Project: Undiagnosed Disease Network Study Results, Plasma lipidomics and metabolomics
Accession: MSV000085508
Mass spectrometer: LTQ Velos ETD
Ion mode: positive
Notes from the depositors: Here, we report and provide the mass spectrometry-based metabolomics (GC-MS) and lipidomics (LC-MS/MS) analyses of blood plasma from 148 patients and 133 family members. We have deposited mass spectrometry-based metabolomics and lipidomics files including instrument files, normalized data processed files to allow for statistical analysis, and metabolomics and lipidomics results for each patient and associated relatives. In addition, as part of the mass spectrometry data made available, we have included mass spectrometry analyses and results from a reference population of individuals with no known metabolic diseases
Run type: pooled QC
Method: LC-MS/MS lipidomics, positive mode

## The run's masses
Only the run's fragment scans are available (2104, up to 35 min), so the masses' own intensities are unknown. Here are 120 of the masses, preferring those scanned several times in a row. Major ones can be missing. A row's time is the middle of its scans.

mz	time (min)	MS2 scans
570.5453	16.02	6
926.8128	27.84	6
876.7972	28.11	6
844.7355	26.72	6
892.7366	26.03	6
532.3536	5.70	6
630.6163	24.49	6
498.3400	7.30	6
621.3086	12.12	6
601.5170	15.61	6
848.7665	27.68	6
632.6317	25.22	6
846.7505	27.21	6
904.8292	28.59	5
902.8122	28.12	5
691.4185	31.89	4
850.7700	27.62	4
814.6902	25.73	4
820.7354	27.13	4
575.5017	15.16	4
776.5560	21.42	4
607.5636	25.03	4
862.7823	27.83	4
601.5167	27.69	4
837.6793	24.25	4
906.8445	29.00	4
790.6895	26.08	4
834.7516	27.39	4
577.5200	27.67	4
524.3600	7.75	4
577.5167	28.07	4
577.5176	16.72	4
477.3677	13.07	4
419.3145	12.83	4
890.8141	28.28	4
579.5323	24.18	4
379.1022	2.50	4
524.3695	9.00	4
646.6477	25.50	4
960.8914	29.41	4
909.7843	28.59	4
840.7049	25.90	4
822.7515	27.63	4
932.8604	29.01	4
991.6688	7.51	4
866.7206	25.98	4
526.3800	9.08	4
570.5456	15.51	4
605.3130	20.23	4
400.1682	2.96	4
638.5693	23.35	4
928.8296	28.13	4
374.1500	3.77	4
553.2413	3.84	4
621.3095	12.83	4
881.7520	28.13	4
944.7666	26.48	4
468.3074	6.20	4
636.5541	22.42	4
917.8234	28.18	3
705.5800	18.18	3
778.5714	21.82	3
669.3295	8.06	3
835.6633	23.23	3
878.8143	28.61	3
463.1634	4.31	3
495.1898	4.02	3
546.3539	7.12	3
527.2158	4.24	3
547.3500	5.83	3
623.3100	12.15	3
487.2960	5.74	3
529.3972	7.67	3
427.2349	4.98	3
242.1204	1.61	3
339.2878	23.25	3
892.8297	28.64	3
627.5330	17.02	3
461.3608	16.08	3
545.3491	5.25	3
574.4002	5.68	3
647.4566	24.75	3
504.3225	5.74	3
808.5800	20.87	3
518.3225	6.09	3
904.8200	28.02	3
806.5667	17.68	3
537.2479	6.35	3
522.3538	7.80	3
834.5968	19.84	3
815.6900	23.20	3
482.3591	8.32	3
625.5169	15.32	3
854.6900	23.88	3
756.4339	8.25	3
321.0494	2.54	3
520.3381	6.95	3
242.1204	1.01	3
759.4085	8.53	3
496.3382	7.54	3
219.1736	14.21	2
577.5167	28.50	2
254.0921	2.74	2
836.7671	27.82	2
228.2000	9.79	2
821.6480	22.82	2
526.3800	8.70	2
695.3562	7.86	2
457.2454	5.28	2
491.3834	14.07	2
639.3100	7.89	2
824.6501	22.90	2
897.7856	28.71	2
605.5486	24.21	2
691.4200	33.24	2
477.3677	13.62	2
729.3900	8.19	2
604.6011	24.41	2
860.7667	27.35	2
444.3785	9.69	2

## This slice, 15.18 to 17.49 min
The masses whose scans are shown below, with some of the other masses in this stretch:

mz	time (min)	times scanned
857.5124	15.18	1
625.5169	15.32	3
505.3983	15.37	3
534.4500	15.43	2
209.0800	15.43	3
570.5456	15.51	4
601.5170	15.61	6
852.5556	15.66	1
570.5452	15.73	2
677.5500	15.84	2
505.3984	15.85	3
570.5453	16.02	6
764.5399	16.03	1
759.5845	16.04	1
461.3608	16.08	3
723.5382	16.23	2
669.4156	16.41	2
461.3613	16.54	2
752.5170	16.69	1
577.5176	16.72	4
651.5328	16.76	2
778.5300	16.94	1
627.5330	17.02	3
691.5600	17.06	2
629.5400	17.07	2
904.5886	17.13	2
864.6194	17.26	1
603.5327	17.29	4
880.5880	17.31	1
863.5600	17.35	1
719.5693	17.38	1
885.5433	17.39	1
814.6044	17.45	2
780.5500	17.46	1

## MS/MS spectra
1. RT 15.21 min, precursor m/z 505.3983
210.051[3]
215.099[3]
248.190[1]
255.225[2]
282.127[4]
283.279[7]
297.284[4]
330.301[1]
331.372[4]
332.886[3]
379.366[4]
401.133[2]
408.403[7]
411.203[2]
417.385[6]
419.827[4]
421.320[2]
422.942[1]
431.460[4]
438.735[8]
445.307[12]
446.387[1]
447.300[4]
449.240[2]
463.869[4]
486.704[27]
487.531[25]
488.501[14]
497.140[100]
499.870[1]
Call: Best ion formula, uncertain: C30H53N2O4+. This scan alone may not settle the call. Some main peaks are unassigned, so the spectrum may be mixed.

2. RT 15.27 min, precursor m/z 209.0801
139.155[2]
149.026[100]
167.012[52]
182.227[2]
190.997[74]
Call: Best ion formula, uncertain: C11H13O4+. Some main peaks are unassigned, so the spectrum may be mixed.

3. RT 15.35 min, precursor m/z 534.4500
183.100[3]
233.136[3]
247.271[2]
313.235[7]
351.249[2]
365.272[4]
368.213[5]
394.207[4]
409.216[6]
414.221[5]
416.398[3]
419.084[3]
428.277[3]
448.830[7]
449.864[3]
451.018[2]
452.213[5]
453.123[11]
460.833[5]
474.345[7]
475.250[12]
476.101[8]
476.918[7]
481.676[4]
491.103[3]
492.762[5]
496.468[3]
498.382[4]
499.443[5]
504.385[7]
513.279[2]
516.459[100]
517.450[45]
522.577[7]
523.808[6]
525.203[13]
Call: Best ion formula, uncertain: C33H60NO4+. This scan alone may not settle the call. Some main peaks are unassigned, so the spectrum may be mixed.

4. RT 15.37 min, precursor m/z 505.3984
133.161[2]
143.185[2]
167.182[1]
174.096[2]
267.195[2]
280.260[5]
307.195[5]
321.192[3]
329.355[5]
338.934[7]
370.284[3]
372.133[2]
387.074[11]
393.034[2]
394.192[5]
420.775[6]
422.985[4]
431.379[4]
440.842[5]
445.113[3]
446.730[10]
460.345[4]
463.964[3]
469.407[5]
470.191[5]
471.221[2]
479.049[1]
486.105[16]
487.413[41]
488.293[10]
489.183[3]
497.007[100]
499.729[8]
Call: Best ion formula, uncertain: C30H53N2O4+. This scan alone may not settle the call. Some main peaks are unassigned, so the spectrum may be mixed.

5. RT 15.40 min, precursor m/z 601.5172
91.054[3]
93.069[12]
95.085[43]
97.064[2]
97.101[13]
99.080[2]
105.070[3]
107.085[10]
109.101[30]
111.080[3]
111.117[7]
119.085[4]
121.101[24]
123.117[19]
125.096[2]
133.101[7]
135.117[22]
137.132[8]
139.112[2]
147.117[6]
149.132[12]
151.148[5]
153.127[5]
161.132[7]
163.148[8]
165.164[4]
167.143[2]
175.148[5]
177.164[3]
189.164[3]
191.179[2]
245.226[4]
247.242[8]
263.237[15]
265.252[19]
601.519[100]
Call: Ion C39H69O4+, likely [M+H-H2O]+ of C39H70O5; structure open. (p = 0.84).
Peak formulas, by exact mass: 601.519: precursor; 265.252: C18H33O+; 263.237: C18H31O+; 247.242: C18H31+; 245.226: C18H29+; 189.164: C14H21+; 177.164: C13H21+; 175.148: C13H19+; 165.164: C12H21+; 163.148: C12H19+; 161.132: C12H17+; 153.127: C10H17O+; 151.148: C11H19+; 149.132: C11H17+; 147.117: C11H15+; 139.112: C9H15O+; 137.132: C10H17+; 135.117: C10H15+; 133.101: C10H13+; 125.096: C8H13O+; 123.117: C9H15+; 121.101: C9H13+; 119.085: C9H11+; 111.117: C8H15+; 111.080: C7H11O+; 109.101: C8H13+; 107.085: C8H11+; 105.070: C8H9+; 97.101: C7H13+; 97.064: C6H9O+; 95.085: C7H11+; 93.069: C7H9+; 91.054: C7H7+

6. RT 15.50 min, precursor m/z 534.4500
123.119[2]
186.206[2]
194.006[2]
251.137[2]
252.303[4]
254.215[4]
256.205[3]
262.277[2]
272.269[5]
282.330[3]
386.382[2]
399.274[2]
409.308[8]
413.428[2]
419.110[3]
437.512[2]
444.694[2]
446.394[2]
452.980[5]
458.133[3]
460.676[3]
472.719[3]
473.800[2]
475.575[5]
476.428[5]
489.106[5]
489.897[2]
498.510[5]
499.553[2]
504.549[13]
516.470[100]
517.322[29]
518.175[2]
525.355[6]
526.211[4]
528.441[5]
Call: Best ion formula, uncertain: C33H60NO4+. This scan alone may not settle the call. Some main peaks are unassigned, so the spectrum may be mixed.

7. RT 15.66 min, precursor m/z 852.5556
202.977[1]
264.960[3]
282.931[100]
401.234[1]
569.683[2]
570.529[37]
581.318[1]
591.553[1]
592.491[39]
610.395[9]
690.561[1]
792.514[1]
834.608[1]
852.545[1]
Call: Best ion formula, uncertain: C43H83NO13P+. This ion alone may not settle the call. Some main peaks are unassigned, so the spectrum may be mixed.

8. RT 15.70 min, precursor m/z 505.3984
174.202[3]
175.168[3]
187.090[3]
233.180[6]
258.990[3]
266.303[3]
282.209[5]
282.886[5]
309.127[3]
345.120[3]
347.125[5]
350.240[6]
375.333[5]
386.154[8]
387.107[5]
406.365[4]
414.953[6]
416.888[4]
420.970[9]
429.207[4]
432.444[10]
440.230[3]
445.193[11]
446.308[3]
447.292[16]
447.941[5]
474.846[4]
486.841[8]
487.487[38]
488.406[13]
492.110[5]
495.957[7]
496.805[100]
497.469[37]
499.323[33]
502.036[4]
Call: Best ion formula, uncertain: C30H53N2O4+. This scan alone may not settle the call. Some main peaks are unassigned, so the spectrum may be mixed.

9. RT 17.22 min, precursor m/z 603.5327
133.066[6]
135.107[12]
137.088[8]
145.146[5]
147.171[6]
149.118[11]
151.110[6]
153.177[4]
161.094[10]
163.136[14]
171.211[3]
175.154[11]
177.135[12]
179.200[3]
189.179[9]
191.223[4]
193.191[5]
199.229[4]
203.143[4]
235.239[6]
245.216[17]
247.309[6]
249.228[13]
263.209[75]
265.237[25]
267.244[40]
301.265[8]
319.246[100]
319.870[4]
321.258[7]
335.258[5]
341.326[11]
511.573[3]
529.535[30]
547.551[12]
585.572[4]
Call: Best ion formula, uncertain: C39H71O4+.

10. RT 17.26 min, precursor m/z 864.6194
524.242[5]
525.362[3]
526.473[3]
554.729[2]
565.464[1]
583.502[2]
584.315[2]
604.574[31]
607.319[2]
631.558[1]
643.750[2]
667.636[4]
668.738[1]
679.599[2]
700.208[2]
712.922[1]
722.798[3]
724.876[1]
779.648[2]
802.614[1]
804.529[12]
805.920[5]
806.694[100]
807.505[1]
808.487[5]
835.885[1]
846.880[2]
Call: Best ion formula, uncertain: C46H90NO11S+. This scan alone may not settle the call. Some main peaks are unassigned, so the spectrum may be mixed.

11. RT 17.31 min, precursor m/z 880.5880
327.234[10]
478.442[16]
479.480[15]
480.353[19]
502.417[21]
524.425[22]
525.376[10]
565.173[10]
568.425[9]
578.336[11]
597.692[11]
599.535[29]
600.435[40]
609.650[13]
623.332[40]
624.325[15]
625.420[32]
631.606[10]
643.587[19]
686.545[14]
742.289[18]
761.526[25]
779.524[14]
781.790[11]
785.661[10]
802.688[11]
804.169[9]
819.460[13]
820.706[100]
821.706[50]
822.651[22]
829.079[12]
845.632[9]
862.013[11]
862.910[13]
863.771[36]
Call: Best ion formula, uncertain: C45H87NO13P+. This scan alone may not settle the call.

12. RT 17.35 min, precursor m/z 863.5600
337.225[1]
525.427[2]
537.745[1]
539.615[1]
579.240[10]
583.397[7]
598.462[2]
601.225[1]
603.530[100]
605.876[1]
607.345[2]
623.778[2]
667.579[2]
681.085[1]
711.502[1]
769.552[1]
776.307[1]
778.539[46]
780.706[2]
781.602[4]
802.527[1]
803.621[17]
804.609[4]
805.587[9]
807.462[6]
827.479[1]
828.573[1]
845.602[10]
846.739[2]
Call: Best ion formula, uncertain: C45H84O13P+. This scan alone may not settle the call.

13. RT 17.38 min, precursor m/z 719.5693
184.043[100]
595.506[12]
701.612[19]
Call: Tentatively the lipid SM 34:1;O3 (C39H79N2O7P, [M+H]+). This scan alone may not settle the call. (p = 0.67).
Peak formulas, by exact mass: 595.506: C33H72O6P+

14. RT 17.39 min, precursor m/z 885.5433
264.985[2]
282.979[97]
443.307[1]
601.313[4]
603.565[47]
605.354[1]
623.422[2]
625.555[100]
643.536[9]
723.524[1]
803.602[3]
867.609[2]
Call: Ion C45H83NaO13P+, likely [M+Na]+ of C45H83O13P; structure open. This scan alone may not settle the call. (p = 0.75).
Peak formulas, by exact mass: 643.536: C36H77NaO5P+; 625.555: C42H73O3+; 603.565: C38H76NaO3+

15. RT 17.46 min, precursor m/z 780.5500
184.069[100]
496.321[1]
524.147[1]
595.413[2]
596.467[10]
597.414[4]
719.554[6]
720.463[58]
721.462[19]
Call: The ion is C44H79NO8P+.

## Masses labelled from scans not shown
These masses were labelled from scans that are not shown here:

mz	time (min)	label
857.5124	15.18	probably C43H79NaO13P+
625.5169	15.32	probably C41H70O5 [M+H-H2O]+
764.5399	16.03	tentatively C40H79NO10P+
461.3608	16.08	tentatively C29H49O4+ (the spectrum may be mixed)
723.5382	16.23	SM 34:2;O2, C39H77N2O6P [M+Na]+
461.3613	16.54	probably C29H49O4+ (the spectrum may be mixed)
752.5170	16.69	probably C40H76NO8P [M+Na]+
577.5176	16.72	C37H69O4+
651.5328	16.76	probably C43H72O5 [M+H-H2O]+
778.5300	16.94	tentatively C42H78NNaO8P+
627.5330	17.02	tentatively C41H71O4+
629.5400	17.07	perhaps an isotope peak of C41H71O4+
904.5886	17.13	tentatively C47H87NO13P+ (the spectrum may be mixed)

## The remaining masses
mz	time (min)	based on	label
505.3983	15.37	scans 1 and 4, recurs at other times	tentatively C30H53N2O4+ (the spectrum may be mixed) (perhaps background, or a peak's tail)
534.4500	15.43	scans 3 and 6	tentatively C33H60NO4+ (the spectrum may be mixed)
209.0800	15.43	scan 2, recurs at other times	tentatively C11H13O4+ (the spectrum may be mixed) (perhaps background, or a peak's tail)
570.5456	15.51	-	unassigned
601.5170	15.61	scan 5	probably C39H70O5 [M+H-H2O]+
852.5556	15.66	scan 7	tentatively C43H83NO13P+ (the spectrum may be mixed)
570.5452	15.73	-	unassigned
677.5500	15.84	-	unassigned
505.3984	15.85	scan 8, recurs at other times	tentatively C30H53N2O4+ (the spectrum may be mixed) (perhaps background, or a peak's tail)
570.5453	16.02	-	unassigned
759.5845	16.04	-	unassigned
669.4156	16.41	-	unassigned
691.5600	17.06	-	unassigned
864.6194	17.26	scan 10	tentatively C46H90NO11S+ (the spectrum may be mixed)
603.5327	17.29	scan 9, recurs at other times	tentatively C39H71O4+ (perhaps background, or a peak's tail)
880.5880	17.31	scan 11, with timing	probably [M+NH4]+ of the molecule that gives 885.5433 (C45H83O13P)
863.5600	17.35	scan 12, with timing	probably [M+H]+ of the molecule that gives 885.5433 (C45H83O13P)
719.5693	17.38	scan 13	tentatively SM 34:1;O3, C39H79N2O7P [M+H]+
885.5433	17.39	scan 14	probably C45H83O13P [M+Na]+
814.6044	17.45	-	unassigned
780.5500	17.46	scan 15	probably C44H79NO8P+

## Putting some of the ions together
- At 17.39 min, 3 masses probably come from one molecule, C45H83O13P: 885.5433 [M+Na]+, 863.5600 [M+H]+ and 880.5880 [M+NH4]+.